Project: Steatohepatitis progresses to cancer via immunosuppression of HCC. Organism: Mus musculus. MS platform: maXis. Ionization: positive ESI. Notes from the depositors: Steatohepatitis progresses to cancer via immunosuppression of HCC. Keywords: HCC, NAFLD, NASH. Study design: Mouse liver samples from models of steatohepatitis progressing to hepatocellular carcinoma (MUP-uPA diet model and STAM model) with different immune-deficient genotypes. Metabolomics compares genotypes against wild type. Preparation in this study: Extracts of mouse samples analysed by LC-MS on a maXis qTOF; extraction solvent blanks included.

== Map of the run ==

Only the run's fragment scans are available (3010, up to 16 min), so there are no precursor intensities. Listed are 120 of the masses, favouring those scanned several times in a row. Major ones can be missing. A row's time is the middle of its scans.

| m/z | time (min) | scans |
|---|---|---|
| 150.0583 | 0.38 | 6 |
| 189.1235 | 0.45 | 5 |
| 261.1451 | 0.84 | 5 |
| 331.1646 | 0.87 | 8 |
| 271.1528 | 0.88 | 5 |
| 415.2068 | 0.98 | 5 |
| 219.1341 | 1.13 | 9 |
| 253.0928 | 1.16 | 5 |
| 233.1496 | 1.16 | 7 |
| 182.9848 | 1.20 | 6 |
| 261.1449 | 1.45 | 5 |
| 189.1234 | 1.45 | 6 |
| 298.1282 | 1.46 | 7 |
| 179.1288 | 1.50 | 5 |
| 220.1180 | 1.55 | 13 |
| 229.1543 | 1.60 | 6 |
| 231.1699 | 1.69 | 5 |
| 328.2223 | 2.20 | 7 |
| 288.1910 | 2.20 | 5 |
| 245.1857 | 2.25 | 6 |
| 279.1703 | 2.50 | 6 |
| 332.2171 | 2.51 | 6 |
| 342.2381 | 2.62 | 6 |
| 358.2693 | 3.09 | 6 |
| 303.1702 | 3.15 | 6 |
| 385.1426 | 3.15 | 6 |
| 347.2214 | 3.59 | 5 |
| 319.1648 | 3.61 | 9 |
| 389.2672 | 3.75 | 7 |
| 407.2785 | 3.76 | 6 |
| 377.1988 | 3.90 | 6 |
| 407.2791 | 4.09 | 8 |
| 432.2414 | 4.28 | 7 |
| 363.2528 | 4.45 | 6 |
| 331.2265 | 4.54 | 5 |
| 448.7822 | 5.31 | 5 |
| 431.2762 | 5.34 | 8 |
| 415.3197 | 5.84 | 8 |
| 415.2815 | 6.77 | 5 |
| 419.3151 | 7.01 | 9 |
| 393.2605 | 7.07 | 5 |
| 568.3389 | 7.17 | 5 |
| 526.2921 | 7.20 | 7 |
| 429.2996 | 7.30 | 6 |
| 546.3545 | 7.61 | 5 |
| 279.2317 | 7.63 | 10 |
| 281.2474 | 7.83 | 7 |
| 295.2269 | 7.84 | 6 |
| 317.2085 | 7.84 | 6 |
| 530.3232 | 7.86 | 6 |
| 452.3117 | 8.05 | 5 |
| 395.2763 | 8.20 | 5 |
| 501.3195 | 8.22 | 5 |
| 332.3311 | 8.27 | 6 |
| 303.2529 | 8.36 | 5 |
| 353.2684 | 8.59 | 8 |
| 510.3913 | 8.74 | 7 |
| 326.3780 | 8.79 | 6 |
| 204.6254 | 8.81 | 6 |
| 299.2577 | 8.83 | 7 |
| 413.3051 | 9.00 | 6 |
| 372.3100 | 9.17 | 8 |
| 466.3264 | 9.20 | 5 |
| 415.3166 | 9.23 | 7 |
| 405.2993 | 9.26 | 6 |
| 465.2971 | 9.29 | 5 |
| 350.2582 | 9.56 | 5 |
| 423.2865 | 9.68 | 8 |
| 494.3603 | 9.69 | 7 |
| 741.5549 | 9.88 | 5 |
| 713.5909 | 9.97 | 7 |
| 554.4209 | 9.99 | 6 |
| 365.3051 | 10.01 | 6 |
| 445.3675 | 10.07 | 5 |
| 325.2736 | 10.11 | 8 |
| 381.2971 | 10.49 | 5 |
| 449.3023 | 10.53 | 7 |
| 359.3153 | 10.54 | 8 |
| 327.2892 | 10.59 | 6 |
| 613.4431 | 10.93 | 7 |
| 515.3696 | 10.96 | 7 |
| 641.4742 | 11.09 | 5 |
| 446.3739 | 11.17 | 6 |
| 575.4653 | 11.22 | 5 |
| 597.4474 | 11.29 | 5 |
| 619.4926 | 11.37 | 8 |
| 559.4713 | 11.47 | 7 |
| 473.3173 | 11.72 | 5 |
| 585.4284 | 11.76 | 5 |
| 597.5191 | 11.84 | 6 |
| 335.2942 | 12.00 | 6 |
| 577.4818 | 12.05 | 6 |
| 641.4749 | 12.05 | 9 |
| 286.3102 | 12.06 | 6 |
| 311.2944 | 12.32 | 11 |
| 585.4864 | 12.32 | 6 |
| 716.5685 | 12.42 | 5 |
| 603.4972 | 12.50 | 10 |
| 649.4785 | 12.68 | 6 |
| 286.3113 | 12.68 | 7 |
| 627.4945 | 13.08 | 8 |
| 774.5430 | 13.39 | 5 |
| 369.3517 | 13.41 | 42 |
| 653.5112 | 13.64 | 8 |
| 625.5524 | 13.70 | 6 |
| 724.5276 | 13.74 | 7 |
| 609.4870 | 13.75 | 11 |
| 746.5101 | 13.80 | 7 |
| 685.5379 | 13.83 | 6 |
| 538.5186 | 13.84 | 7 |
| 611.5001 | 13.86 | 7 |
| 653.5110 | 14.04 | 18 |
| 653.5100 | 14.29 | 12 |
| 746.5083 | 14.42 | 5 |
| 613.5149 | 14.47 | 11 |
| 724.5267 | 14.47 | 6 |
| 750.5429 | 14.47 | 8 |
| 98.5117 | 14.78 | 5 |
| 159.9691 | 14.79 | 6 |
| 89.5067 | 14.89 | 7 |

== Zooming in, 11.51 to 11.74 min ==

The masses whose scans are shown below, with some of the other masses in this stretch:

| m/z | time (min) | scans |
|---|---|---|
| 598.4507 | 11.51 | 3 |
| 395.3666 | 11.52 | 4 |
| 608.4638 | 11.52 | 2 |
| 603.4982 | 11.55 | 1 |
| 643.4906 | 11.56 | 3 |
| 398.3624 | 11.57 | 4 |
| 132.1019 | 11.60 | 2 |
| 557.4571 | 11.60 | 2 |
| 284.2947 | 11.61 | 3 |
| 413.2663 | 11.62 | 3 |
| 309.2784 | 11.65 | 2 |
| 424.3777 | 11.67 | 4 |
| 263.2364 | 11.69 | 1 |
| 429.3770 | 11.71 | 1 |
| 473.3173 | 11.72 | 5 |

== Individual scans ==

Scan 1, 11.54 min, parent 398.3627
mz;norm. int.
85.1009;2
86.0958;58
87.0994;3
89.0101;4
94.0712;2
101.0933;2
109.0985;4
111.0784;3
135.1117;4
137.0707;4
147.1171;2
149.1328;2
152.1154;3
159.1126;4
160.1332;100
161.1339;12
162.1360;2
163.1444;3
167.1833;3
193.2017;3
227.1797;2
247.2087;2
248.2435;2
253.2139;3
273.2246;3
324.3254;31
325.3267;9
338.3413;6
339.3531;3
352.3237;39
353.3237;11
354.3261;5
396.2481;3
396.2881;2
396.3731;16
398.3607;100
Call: Tentatively 4-methyl-2-(octadecanoylamino)pentanoic acid, CCCCCCCCCCCCCCCCCC(=O)NC(CC(C)C)C(=O)O or a related isomer (C24H47NO3, [M+H]+). This scan alone may not settle the call. Confidence 0.54.
Fragment ions: 86.0958: C5H12N+; 160.1332: C8H18NO2+; 324.3254: C21H42NO+; 338.3413: C22H44NO+; 398.3607: C24H48NO3+ (precursor)
Candidates for C24H47NO3 [M+H]+, with the chance of each: 4-methyl-2-(octadecanoylamino)pentanoic acid, CCCCCCCCCCCCCCCCCC(=O)NC(CC(C)C)C(=O)O 0.16; 2-(octadecanoylamino)hexanoic acid, CCCCCCCCCCCCCCCCCC(=O)NC(CCCC)C(=O)O 0.07; not listed 0.77

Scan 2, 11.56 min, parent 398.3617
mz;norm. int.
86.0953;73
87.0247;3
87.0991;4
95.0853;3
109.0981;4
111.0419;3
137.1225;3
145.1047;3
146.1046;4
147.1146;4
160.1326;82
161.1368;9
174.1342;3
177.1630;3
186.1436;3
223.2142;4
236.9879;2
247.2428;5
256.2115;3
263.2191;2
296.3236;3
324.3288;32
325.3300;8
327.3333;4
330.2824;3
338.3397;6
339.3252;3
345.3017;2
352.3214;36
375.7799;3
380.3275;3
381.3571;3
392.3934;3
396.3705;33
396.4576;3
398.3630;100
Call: Composition C24H48NO3+; not identified further. This scan alone may not settle the call.

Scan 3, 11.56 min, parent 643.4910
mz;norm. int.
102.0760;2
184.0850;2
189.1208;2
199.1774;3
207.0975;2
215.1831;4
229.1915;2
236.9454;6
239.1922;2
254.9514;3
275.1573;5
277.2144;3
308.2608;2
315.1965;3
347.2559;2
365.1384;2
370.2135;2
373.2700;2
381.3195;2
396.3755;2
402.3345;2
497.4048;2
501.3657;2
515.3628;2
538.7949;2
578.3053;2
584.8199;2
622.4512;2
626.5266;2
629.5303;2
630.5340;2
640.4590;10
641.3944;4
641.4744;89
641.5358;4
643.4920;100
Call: Tentative composition C38H68NaO6+. This scan alone may not settle the call.

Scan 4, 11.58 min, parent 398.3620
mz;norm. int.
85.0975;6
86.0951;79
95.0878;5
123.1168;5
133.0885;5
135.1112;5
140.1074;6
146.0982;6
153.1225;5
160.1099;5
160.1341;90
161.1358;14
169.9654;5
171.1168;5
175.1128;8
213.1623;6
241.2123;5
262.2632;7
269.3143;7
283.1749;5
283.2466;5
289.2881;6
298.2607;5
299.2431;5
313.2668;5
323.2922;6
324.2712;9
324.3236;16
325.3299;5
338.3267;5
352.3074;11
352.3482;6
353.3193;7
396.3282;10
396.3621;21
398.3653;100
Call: Small ions: 171.1168 C13H15+, 140.1074 C8H14NO+, 123.1168 C9H15+.

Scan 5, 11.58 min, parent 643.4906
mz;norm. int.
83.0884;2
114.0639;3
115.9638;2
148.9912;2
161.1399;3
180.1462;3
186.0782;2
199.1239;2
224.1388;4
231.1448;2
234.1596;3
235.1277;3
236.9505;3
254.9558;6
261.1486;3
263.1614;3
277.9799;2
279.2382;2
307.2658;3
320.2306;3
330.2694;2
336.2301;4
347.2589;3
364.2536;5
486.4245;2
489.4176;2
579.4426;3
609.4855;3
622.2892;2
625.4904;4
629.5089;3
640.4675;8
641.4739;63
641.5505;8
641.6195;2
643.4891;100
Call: Tentative composition C38H68NaO6+. This scan alone may not settle the call.

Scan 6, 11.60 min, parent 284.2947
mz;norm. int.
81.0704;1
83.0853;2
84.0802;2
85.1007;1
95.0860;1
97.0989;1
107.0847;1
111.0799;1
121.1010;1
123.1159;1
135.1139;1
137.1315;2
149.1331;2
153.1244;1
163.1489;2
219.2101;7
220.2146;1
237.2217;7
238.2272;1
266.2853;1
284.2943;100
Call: Likely formula C18H37NO ([M+H]+, ion C18H38NO+).

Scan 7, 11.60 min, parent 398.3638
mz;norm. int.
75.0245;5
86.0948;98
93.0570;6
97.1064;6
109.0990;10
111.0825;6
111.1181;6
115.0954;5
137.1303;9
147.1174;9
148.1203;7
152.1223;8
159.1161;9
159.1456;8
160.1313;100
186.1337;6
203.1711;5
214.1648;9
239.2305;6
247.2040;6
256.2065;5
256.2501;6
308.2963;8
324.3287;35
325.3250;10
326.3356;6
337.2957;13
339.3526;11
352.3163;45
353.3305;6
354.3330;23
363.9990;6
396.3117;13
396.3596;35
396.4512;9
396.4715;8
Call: Composition C24H48NO3+; not identified further. This scan alone may not settle the call. Much of the strong signal is not assigned to this ion.

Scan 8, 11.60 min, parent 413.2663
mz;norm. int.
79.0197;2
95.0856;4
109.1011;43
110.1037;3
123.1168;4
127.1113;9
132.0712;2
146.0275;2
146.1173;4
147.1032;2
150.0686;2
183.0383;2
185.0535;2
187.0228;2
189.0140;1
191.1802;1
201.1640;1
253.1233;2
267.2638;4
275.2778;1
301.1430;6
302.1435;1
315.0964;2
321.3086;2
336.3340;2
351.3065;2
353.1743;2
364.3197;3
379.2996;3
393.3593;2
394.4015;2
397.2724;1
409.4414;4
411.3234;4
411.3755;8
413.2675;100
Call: Tentative composition C24H38NaO4+. This scan alone may not settle the call. Confidence 0.85.
Fragment ions: 95.0856: C7H11+; 109.1011: C8H13+; 123.1168: C9H15+; 127.1113: C8H15O+; 413.2675: C24H38NaO4+ (precursor)
Candidates for C24H38O4 [M+Na]+, with the chance of each: Diisooctyl phthalate, CC(C)CCCCCOC(=O)c1ccccc1C(=O)OCCCCCC(C)C 0.18; Dioctyl Phthalate, CCCCCCCCOC(=O)c1ccccc1C(=O)OCCCCCCCC 0.05; not listed 0.77

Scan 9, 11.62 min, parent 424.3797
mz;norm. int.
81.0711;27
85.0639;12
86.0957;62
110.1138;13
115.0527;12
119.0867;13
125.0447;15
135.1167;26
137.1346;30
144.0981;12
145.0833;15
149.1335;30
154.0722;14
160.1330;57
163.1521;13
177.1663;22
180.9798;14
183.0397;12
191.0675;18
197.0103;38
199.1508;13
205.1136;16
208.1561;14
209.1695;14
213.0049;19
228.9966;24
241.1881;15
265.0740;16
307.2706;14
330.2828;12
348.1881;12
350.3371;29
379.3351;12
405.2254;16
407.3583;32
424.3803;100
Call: Composition C26H50NO3+; not identified further. This scan alone may not settle the call. Much of the strong signal is not assigned to this ion.

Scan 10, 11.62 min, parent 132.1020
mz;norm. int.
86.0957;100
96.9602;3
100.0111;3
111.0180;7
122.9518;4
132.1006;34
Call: Likely formula C6H13NO2 ([M+H]+, ion C6H14NO2+). Confidence 0.94.
Fragment ions: 86.0957: C5H12N+; 132.1006: C6H14NO2+ (precursor)

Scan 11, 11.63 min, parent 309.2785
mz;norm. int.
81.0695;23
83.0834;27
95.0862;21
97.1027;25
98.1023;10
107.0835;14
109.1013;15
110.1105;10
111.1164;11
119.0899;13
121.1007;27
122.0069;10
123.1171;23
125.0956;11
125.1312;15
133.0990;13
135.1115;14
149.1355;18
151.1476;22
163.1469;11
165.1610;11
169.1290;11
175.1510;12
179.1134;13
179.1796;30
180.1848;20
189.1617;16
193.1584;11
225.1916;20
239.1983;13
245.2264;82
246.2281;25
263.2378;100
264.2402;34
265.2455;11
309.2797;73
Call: Composition C20H37O2+; not identified further.

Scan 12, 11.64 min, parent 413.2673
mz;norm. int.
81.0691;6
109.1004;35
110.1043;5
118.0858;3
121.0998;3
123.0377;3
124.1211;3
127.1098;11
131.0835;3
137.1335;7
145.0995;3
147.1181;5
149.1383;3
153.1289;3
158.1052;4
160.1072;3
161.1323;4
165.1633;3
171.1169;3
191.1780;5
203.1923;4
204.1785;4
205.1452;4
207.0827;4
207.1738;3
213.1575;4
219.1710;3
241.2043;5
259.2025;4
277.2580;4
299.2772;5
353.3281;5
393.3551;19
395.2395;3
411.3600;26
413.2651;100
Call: Tentative composition C24H38NaO4+. This scan alone may not settle the call.

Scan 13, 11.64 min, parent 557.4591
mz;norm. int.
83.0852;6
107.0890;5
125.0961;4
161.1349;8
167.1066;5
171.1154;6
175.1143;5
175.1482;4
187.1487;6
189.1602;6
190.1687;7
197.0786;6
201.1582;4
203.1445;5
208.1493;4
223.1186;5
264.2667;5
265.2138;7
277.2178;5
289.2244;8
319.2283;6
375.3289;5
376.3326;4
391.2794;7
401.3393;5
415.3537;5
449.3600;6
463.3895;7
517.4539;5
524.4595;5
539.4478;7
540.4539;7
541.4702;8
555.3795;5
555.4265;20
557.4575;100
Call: Neutral losses: H2O to 539.4478. Small ions: 125.0961 C8H13O+, 83.0852 C6H11+.

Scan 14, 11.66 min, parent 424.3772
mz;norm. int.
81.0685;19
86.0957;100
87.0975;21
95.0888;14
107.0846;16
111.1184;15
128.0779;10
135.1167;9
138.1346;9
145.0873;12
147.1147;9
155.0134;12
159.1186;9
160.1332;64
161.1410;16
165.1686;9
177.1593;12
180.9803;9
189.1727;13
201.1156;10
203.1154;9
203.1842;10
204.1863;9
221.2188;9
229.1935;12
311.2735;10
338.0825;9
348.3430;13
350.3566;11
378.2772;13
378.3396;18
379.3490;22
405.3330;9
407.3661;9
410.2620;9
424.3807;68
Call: Tentative formulas, best first: C26H50NO3+ 0.29. Small ions: 160.1332 C8H18NO2+, 135.1167 C10H15+, 86.0957 C5H12N+. Possible markers: 86.0957 (leucine or isoleucine immonium).

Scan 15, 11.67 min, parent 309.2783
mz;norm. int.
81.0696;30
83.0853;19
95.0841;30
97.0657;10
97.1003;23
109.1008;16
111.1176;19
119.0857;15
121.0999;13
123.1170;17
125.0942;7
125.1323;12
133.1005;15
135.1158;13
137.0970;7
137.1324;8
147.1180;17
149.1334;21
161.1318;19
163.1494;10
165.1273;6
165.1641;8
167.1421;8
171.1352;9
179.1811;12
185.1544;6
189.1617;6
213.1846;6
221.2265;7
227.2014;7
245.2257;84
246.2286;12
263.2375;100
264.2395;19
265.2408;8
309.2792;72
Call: Likely formula C20H36O2 ([M+H]+, ion C20H37O2+). Confidence 0.97.
Fragment ions: 81.0696: C6H9+; 83.0853: C6H11+; 97.1003: C7H13+; 109.1008: C8H13+; 111.1176: C8H15+; 119.0857: C9H11+; 123.1170: C9H15+; 125.1323: C9H17+; 133.1005: C10H13+; 135.1158: C10H15+; 137.1324: C10H17+; 161.1318: C12H17+; 165.1273: C11H17O+; 165.1641: C12H21+; 167.1421: C11H19O+; 185.1544: C11H21O2+; 213.1846: C13H25O2+; 221.2265: C16H29+; 245.2257: C18H29+; 263.2375: C18H31O+; 309.2792: C20H37O2+ (precursor)

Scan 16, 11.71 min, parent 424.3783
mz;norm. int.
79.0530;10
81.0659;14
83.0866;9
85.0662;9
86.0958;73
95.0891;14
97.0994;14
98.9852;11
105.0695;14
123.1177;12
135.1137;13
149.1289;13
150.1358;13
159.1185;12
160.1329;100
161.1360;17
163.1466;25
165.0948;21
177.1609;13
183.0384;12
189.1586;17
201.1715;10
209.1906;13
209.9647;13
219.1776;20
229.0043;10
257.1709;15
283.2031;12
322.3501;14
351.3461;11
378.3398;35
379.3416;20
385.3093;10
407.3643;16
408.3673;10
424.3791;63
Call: Likely formula C26H49NO3 ([M+H]+, ion C26H50NO3+).

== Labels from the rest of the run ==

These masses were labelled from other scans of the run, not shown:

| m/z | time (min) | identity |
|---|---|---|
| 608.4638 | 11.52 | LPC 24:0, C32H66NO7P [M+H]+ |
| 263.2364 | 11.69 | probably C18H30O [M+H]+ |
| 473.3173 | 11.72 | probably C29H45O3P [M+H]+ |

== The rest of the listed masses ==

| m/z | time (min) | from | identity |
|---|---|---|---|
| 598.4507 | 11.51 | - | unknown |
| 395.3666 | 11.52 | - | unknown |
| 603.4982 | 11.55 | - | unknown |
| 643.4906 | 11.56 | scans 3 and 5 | tentatively C38H68NaO6+ |
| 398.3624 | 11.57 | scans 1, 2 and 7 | tentatively 4-methyl-2-(octadecanoylamino)pentanoic acid or an isomer, C24H47NO3 [M+H]+ |
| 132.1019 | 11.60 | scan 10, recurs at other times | probably C6H13NO2 [M+H]+ (perhaps background, or a peak's tail) |
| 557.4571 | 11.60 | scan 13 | unknown |
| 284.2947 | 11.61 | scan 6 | probably C18H37NO [M+H]+ |
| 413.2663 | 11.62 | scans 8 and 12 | tentatively C24H38NaO4+ |
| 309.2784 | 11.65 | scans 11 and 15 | probably C20H36O2 [M+H]+ |
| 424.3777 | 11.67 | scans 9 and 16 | probably C26H49NO3 [M+H]+ |
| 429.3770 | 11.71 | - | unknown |